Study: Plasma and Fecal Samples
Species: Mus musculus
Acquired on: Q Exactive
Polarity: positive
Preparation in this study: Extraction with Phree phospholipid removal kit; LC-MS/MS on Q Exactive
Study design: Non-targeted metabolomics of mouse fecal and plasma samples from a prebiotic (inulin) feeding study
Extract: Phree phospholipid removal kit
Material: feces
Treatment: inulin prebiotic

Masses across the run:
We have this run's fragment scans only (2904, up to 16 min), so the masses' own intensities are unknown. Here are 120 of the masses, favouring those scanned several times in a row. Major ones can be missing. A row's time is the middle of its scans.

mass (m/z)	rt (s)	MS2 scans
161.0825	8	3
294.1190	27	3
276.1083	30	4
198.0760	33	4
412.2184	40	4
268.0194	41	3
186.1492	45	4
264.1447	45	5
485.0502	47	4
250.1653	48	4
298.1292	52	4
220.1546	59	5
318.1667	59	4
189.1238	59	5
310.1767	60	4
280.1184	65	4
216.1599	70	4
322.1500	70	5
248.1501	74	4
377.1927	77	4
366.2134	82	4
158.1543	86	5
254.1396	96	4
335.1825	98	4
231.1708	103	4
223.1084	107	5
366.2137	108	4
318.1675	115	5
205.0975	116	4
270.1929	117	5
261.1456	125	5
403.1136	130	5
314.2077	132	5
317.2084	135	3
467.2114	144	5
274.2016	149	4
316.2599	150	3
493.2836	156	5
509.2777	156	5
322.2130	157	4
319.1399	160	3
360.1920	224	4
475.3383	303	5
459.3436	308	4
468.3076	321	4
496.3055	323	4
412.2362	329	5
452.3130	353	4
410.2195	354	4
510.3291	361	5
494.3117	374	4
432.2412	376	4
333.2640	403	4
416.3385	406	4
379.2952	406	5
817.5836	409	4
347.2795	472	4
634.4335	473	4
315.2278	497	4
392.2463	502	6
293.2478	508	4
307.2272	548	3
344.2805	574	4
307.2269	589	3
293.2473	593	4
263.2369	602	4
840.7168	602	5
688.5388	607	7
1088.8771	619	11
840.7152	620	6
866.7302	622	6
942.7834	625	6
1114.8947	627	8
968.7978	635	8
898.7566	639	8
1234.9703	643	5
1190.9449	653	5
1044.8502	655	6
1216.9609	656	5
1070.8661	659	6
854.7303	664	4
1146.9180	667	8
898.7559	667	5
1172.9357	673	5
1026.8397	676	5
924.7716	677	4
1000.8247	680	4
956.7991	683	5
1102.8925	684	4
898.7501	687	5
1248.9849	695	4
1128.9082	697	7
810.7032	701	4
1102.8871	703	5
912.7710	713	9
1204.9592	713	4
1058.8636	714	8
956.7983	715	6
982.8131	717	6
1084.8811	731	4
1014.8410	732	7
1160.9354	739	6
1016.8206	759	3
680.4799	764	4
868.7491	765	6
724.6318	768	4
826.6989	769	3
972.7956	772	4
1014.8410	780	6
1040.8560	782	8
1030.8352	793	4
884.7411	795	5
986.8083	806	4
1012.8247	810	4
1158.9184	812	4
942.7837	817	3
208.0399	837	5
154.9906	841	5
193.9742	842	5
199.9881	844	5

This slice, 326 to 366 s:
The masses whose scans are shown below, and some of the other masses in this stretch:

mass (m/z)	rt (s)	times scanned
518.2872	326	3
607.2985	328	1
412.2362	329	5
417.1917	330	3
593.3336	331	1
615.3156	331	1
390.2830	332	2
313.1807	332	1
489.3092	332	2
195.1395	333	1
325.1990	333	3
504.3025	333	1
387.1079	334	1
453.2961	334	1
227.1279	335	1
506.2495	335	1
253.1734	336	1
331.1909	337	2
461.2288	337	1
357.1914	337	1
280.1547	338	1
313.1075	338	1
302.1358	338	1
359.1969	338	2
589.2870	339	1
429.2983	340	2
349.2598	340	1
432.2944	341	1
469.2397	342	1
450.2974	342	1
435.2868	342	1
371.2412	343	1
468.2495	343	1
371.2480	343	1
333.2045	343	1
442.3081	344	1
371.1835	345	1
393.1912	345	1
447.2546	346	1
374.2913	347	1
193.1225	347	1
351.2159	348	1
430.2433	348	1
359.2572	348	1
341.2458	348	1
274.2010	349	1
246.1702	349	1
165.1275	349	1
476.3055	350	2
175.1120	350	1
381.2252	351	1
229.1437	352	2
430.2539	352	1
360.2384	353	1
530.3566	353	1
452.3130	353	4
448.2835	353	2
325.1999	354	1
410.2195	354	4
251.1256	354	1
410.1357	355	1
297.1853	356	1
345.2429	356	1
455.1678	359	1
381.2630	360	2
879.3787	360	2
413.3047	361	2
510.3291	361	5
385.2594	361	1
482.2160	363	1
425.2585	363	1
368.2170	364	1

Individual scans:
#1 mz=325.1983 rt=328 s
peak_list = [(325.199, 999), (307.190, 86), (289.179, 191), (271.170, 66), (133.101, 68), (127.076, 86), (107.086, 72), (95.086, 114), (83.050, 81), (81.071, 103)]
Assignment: Fragments with one fitting formula: 133.101 C10H13+, 127.076 C7H11O2+, 107.086 C8H11+, 95.086 C7H11+, 83.050 C5H7O+, 81.071 C6H9+.

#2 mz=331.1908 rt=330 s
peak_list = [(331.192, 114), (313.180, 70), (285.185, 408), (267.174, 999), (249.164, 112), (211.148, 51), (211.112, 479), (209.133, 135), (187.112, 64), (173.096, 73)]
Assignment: [M+H]+ of C20H26O4; a weak lead is 15-Hydroxy-7-oxodehydroabietic acid, CC(C)(O)c1ccc2c(c1)C(=O)CC1C(C)(C(=O)O)CCCC21C or something close to it. (p = 0.67). Likely class: Prenol lipids.
Candidates for C20H26O4 [M+H]+, with the chance of each: 15-Hydroxy-7-oxodehydroabietic acid, CC(C)(O)c1ccc2c(c1)C(=O)CC1C(C)(C(=O)O)CCCC21C (24%); C=C(CO)c1ccc2c(c1)C(O)CC1C(C)(C(=O)O)CCCC21C (12%); none of these (64%)
Peak assignments: 331.192: C20H27O4+ precursor; 313.180: C20H25O3+ (loss of H2O); 285.185: C19H25O2+ (loss of CH2O2); 267.174: C19H23O+ (loss of CH2O2 + H2O); 249.164: C19H21+; 211.148: C16H19+; 211.112: C15H15O+; 209.133: C16H17+; 187.112: C13H15O+; 173.096: C12H13O+

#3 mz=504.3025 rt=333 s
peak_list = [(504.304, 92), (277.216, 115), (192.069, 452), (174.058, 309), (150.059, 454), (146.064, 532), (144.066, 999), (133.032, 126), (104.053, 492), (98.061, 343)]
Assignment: C25H46NO7S+; most likely C25H45NO7S as [M+H]+. No structure assigned. (p = 0.73).
Peak assignments: 504.304: C25H46NO7S+ precursor; 277.216: C18H29O2+; 192.069: C7H14NO3S+; 174.058: C7H12NO2S+; 150.059: C5H12NO2S+; 146.064: C6H12NOS+; 144.066: C6H10NO3+; 133.032: C5H9O2S+; 104.053: C4H10NS+; 98.061: C5H8NO+

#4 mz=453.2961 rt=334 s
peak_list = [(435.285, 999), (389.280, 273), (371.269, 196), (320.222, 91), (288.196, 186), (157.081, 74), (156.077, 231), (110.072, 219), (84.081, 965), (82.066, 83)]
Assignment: Precursor loses H2O to 435.285, CH2O2 + H2O to 389.280. Fragments with one fitting formula: 84.081 C5H10N+, 82.066 C5H8N+. Often a marker: 84.081 (lysine or pipecolate immonium); isomers are possible.

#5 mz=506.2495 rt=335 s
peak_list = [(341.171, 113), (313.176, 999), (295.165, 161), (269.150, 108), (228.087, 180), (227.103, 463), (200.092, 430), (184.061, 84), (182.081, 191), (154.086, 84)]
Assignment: C25H36N3O8+; most likely C25H35N3O8 as [M+H]+. No structure assigned. Another ion of the same compound would help confirm this. (p = 0.79).
Peak assignments: 341.171: C16H25N2O6+; 313.176: C15H25N2O5+; 295.165: C15H23N2O4+; 269.150: C13H21N2O4+; 228.087: C10H14NO5+; 227.103: C10H15N2O4+; 200.092: C9H14NO4+; 184.061: C8H10NO4+; 182.081: C9H12NO3+; 154.086: C8H12NO2+

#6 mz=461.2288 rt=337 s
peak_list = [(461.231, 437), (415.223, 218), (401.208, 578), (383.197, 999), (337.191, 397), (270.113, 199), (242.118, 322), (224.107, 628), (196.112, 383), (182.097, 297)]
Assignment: C24H33N2O7+; most likely C24H32N2O7 as [M+H]+. No structure assigned. (p = 0.78).
Peak assignments: 461.231: C24H33N2O7+ precursor; 415.223: C23H31N2O5+ (loss of CH2O2); 401.208: C22H29N2O5+ (loss of C2H4O2); 383.197: C22H27N2O4+ (loss of C2H6O3); 337.191: C21H25N2O2+; 270.113: C16H16NO3+; 242.118: C15H16NO2+; 224.107: C15H14NO+; 196.112: C14H14N+; 182.097: C13H12N+

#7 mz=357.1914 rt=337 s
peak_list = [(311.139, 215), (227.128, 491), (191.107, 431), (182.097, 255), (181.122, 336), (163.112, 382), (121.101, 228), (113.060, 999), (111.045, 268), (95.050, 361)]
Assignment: C18H29O7+; most likely C18H28O7 as [M+H]+. No structure assigned. (p = 0.83).
Peak assignments: 227.128: C12H19O4+; 191.107: C12H15O2+; 181.122: C11H17O2+; 163.112: C11H15O+; 121.101: C9H13+; 113.060: C6H9O2+; 111.045: C6H7O2+; 95.050: C6H7O+

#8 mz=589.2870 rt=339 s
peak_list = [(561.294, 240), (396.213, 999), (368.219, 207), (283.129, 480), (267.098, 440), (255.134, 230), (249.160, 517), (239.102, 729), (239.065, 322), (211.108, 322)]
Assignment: Tentative composition C29H41N4O9+. (p = 0.50).
Peak assignments: 561.294: C28H41N4O8+ (loss of CO); 396.213: C19H30N3O6+; 368.219: C18H30N3O5+; 283.129: C13H19N2O5+; 267.098: C12H15N2O5+; 255.134: C12H19N2O4+; 249.160: C14H21N2O2+; 211.108: C10H15N2O3+

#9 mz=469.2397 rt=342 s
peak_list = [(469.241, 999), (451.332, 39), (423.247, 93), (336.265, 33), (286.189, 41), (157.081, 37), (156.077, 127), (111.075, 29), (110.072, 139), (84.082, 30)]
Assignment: Fragments with one fitting formula: 156.077 C6H10N3O2+, 84.082 C5H10N+. Often a marker: 84.082 (lysine or pipecolate immonium); isomers are possible.

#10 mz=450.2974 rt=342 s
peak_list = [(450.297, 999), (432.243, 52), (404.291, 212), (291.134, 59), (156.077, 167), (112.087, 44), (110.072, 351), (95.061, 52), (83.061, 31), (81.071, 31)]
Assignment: C24H40N3O5+; most likely C24H39N3O5 as [M+H]+. No structure assigned. (p = 0.71). Likely class: Carboxylic acids and derivatives. This scan alone may not settle the call.
Peak assignments: 450.297: C24H40N3O5+ precursor; 404.291: C23H38N3O3+ (loss of CH2O2); 291.134: C15H19N2O4+; 156.077: C6H10N3O2+; 112.087: C5H10N3+; 110.072: C5H8N3+; 95.061: C5H7N2+; 83.061: C4H7N2+; 81.071: C6H9+

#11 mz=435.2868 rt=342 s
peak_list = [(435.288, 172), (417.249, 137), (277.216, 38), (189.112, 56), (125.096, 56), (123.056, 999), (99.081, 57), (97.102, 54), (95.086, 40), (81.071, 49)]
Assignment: Ranked ion formulas (unconfirmed): C24H39N2O5+ 0.25. Fragments with one fitting formula: 125.096 C8H13O+, 123.056 C6H7N2O+, 99.081 C6H11O+, 97.102 C7H13+.

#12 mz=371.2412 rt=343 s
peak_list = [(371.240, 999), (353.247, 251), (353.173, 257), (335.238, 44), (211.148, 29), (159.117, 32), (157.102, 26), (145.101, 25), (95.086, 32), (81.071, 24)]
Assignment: Ion formula C18H36NaO6+; adduct and structure open. Another ion of the same compound would help confirm this.

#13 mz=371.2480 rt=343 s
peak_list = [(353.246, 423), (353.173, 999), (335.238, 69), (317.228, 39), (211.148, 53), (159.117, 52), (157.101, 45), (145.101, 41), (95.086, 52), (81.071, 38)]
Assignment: Fragments with one fitting formula: 159.117 C12H15+, 95.086 C7H11+.

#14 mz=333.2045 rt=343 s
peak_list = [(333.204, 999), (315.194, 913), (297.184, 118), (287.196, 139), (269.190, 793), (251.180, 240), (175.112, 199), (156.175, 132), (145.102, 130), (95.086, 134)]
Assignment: Precursor loses H2O to 315.194, 2 H2O to 297.184, CH2O2 + H2O to 269.190. Fragments with one fitting formula: 156.175 C10H22N+, 95.086 C7H11+.

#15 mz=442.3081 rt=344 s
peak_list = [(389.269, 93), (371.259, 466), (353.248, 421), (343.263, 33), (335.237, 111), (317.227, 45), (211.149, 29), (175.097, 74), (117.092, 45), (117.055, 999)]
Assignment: Ranked ion formulas (unconfirmed): C24H45NO4P+ 0.16. Fragments with one fitting formula: 117.055 C5H9O3+.

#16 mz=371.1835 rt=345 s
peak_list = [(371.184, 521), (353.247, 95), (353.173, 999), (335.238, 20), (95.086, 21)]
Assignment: Tentative composition C20H28NaO5+. (p = 0.53).
Peak assignments: 371.184: C20H28NaO5+ precursor; 353.173: C20H26NaO4+ (loss of H2O)

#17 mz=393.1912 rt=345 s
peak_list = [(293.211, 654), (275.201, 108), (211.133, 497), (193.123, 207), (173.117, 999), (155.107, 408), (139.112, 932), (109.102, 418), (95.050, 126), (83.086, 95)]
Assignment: Ranked ion formulas (unconfirmed): C21H29O7+ 0.83. The first would be C21H28O7 as [M+H]+. If C21H29O7+: assigned ions: 293.211 C18H29O3+, 275.201 C18H27O2+, 211.133 C12H19O3+, 193.123 C12H17O2+, 173.117 C9H17O3+, 155.107 C9H15O2+, 139.112 C9H15O+, 109.102 C8H13+, 95.050 C6H7O+, 83.086 C6H11+.

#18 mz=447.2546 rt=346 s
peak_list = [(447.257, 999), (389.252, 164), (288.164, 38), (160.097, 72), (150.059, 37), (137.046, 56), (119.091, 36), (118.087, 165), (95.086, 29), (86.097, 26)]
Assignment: Fragments with one fitting formula: 118.087 C5H12NO2+, 95.086 C7H11+, 86.097 C5H12N+. Often a marker: 86.097 (leucine or isoleucine immonium); isomers are possible.

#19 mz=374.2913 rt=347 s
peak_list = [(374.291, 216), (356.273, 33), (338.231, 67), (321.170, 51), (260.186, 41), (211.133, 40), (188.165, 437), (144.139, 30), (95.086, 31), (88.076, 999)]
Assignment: Tentative composition C20H40NO5+. (p = 0.76).
Peak assignments: 374.291: C20H40NO5+ precursor; 260.186: C13H26NO4+; 188.165: C10H22NO2+; 88.076: C4H10NO+

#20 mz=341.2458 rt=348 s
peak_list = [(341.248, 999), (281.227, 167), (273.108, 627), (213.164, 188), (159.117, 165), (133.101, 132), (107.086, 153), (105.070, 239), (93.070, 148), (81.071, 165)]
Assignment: Ion formula C23H33O2+; adduct and structure open. (p = 1.00). Likely class: Steroids and steroid derivatives.
Peak assignments: 341.248: C23H33O2+ precursor; 281.227: C21H29+ (loss of C2H4O2); 213.164: C16H21+; 159.117: C12H15+; 133.101: C10H13+; 107.086: C8H11+; 105.070: C8H9+; 93.070: C7H9+; 81.071: C6H9+

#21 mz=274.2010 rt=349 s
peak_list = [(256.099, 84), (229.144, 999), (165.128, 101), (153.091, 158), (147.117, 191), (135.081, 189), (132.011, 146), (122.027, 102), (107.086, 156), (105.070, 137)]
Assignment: Tentative composition C14H28NO4+. This scan alone may not settle the call. (p = 0.79).
Peak assignments: 229.144: C12H21O4+ (loss of C2H7N); 165.128: C11H17O+; 147.117: C11H15+; 135.081: C9H11O+; 107.086: C8H11+; 105.070: C8H9+

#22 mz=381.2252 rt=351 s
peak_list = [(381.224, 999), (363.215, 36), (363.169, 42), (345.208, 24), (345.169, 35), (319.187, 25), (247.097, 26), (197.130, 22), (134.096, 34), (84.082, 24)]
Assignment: Precursor loses H2O to 363.215. Fragments with one fitting formula: 134.096 C9H12N+, 84.082 C5H10N+. Often a marker: 84.082 (lysine or pipecolate immonium); isomers are possible.

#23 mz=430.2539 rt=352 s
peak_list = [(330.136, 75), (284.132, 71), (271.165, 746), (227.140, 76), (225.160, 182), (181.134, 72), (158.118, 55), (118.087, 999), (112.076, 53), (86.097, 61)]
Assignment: Fragments with one fitting formula: 118.087 C5H12NO2+, 112.076 C6H10NO+, 86.097 C5H12N+.

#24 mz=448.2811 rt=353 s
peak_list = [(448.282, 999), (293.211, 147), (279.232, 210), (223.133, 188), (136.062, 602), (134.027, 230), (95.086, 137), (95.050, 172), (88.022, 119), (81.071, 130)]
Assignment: Fragments with one fitting formula: 95.086 C7H11+, 95.050 C6H7O+, 81.071 C6H9+.

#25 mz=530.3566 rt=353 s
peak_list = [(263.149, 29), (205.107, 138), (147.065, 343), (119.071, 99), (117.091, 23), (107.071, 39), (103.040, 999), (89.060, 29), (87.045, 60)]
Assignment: Ranked ion formulas (unconfirmed): C28H49N3NaO5+ 0.09. Fragments with one fitting formula: 119.071 C5H11O3+, 103.040 C4H7O3+, 87.045 C4H7O2+.

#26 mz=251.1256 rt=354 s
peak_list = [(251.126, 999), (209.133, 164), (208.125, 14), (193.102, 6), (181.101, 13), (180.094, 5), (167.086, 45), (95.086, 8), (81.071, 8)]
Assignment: Ion formula C12H20NaO4+; adduct and structure open. Another ion of the same compound would help confirm this.

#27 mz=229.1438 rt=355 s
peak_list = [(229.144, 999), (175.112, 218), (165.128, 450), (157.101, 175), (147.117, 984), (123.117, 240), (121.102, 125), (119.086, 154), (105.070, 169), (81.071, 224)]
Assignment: Level 3: C12H20O4 | [M+H]+ | FA 12:2;O2 or isomer. Class: fatty acid.
Peak assignments: 229.144: C12H21O4+ precursor; 175.112: C12H15O+ (loss of 3 H2O); 165.128: C11H17O+ (loss of CH2O2 + H2O); 157.101: C12H13+; 147.117: C11H15+; 123.117: C9H15+; 121.102: C9H13+; 119.086: C9H11+; 105.070: C8H9+; 81.071: C6H9+

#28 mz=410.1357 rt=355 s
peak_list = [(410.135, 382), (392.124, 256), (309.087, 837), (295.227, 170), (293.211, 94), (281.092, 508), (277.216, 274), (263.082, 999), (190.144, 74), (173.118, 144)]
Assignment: C21H20N3O6+; most likely C21H19N3O6 as [M+H]+. No structure assigned. (p = 0.77).
Candidates for C21H19N3O6 [M+H]+, with the chance of each: CC(O)C(NC(=O)c1cc2c([nH]c3ccccc32)c(-c2ccc(CO)o2)n1)C(=O)O (in silico) (15%); none of these (85%)
Peak assignments: 410.135: C21H20N3O6+ precursor; 392.124: C21H18N3O5+ (loss of H2O); 309.087: C17H13N2O4+; 281.092: C16H13N2O3+; 263.082: C16H11N2O2+

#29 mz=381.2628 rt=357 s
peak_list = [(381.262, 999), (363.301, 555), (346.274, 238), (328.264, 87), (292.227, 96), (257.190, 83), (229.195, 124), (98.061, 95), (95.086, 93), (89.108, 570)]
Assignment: Fragments with one fitting formula: 98.061 C5H8NO+, 95.086 C7H11+, 89.108 C4H13N2+.

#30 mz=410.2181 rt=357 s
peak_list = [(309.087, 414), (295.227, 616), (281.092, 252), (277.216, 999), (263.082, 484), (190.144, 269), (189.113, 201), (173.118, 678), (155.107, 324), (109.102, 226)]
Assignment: Fragments with one fitting formula: 109.102 C8H13+.

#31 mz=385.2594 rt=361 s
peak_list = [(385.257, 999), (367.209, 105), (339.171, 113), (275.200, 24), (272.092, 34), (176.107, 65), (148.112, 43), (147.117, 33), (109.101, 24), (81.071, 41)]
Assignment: Fragments with one fitting formula: 148.112 C10H14N+, 147.117 C11H15+, 109.101 C8H13+, 81.071 C6H9+.

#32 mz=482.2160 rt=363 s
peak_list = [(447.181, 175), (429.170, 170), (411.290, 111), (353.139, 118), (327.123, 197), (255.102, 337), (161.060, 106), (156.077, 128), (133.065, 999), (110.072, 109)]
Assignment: C27H32NO7+; most likely C27H28O7 as [M+NH4]+. No structure assigned. (p = 0.77).
Peak assignments: 447.181: C27H27O6+ (loss of H2O + NH3); 429.170: C27H25O5+ (loss of 2 H2O + NH3); 353.139: C21H21O5+; 327.123: C19H19O5+; 255.102: C16H15O3+; 161.060: C10H9O2+; 133.065: C9H9O+

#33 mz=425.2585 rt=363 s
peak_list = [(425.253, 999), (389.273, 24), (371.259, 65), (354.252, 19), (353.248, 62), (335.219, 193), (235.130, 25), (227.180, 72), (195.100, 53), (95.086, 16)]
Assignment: Fragments with one fitting formula: 95.086 C7H11+.

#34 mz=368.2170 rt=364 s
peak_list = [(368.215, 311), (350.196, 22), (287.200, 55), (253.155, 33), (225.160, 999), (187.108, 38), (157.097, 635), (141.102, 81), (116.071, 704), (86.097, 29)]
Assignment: Ranked ion formulas (unconfirmed): C18H30N3O5+ 0.12. Fragments with one fitting formula: 116.071 C5H10NO2+.

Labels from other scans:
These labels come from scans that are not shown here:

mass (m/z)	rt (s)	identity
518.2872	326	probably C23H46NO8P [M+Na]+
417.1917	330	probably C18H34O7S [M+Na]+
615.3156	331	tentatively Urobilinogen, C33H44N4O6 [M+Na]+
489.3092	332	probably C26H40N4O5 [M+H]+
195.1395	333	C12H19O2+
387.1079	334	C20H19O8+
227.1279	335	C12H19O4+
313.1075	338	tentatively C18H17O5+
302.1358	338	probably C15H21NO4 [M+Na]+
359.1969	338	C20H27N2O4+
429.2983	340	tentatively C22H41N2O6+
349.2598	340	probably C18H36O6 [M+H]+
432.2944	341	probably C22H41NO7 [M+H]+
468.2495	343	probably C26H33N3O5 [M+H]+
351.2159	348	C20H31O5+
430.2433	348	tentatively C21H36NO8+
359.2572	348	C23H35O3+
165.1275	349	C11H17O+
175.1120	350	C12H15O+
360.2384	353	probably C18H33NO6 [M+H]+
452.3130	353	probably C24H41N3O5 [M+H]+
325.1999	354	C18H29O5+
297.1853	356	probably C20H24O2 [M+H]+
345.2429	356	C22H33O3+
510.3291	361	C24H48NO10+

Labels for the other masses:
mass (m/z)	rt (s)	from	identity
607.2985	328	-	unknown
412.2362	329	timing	probably [M+NH4]+ of the molecule that gives 417.1917 (C18H34O7S)
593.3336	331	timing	probably [M+H]+ of the molecule that gives 615.3156 (tentatively Urobilinogen)
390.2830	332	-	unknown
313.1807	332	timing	probably [M+H-H2O]+ of the molecule that gives 331.1909 (tentatively 15-Hydroxy-7-oxodehydroabietic acid or an isomer)
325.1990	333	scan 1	unknown
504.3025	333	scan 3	probably C25H45NO7S [M+H]+
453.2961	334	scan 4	unknown
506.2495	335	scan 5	probably C25H35N3O8 [M+H]+
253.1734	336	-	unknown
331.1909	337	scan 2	tentatively 15-Hydroxy-7-oxodehydroabietic acid or an isomer, C20H26O4 [M+H]+
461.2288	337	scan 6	probably C24H32N2O7 [M+H]+
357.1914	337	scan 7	probably C18H28O7 [M+H]+
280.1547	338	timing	probably [M+H]+ of the molecule that gives 302.1358 (C15H21NO4)
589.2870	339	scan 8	tentatively C29H41N4O9+
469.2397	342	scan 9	unknown
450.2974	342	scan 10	probably C24H39N3O5 [M+H]+
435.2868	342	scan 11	unknown
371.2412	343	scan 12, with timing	probably [M+Na]+ of the molecule that gives 349.2598 (C18H36O6)
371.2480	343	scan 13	unknown
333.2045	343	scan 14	unknown
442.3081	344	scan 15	unknown
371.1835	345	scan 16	tentatively C20H28NaO5+
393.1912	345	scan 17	unknown
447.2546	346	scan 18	unknown
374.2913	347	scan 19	tentatively C20H40NO5+
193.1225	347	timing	probably [M+H-2H2O]+ of the molecule that gives 229.1437 (tentatively FA 12:2;O2 or an isomer)
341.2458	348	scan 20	C23H33O2+
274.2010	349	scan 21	tentatively C14H28NO4+
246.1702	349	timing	probably [M+NH4]+ of the molecule that gives 229.1437 (tentatively FA 12:2;O2 or an isomer)
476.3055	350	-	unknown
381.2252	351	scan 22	unknown
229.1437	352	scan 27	tentatively FA 12:2;O2 or an isomer, C12H20O4 [M+H]+
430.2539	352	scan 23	unknown
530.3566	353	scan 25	unknown
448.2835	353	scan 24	unknown
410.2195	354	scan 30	unknown
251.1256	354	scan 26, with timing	probably [M+Na]+ of the molecule that gives 229.1437 (tentatively FA 12:2;O2 or an isomer)
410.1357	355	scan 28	probably C21H19N3O6 [M+H]+
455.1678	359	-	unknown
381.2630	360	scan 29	unknown
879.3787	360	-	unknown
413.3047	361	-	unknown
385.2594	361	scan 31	unknown
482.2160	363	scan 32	probably C27H28O7 [M+NH4]+
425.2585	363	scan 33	unknown
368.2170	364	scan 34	unknown

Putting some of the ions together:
- At 330 s, 2 masses probably come from one molecule, C18H34O7S: 417.1917 [M+Na]+ and 412.2362 [M+NH4]+.
- At 331 s, 2 masses probably come from one molecule, tentatively Urobilinogen (C33H44N4O6): 615.3156 [M+Na]+ and 593.3336 [M+H]+.
- At 337 s, 2 masses probably come from one molecule, tentatively 15-Hydroxy-7-oxodehydroabietic acid or an isomer (C20H26O4): 331.1909 [M+H]+ and 313.1807 [M+H-H2O]+.
- At 338 s, 2 masses probably come from one molecule, C15H21NO4: 302.1358 [M+Na]+ and 280.1547 [M+H]+.
- At 340 s, 2 masses probably come from one molecule, C18H36O6: 349.2598 [M+H]+ and 371.2412 [M+Na]+.
- At 352 s, 4 masses probably come from one molecule, tentatively FA 12:2;O2 or an isomer (C12H20O4): 229.1437 [M+H]+, 251.1256 [M+Na]+, 246.1702 [M+NH4]+ and 193.1225 [M+H-2H2O]+.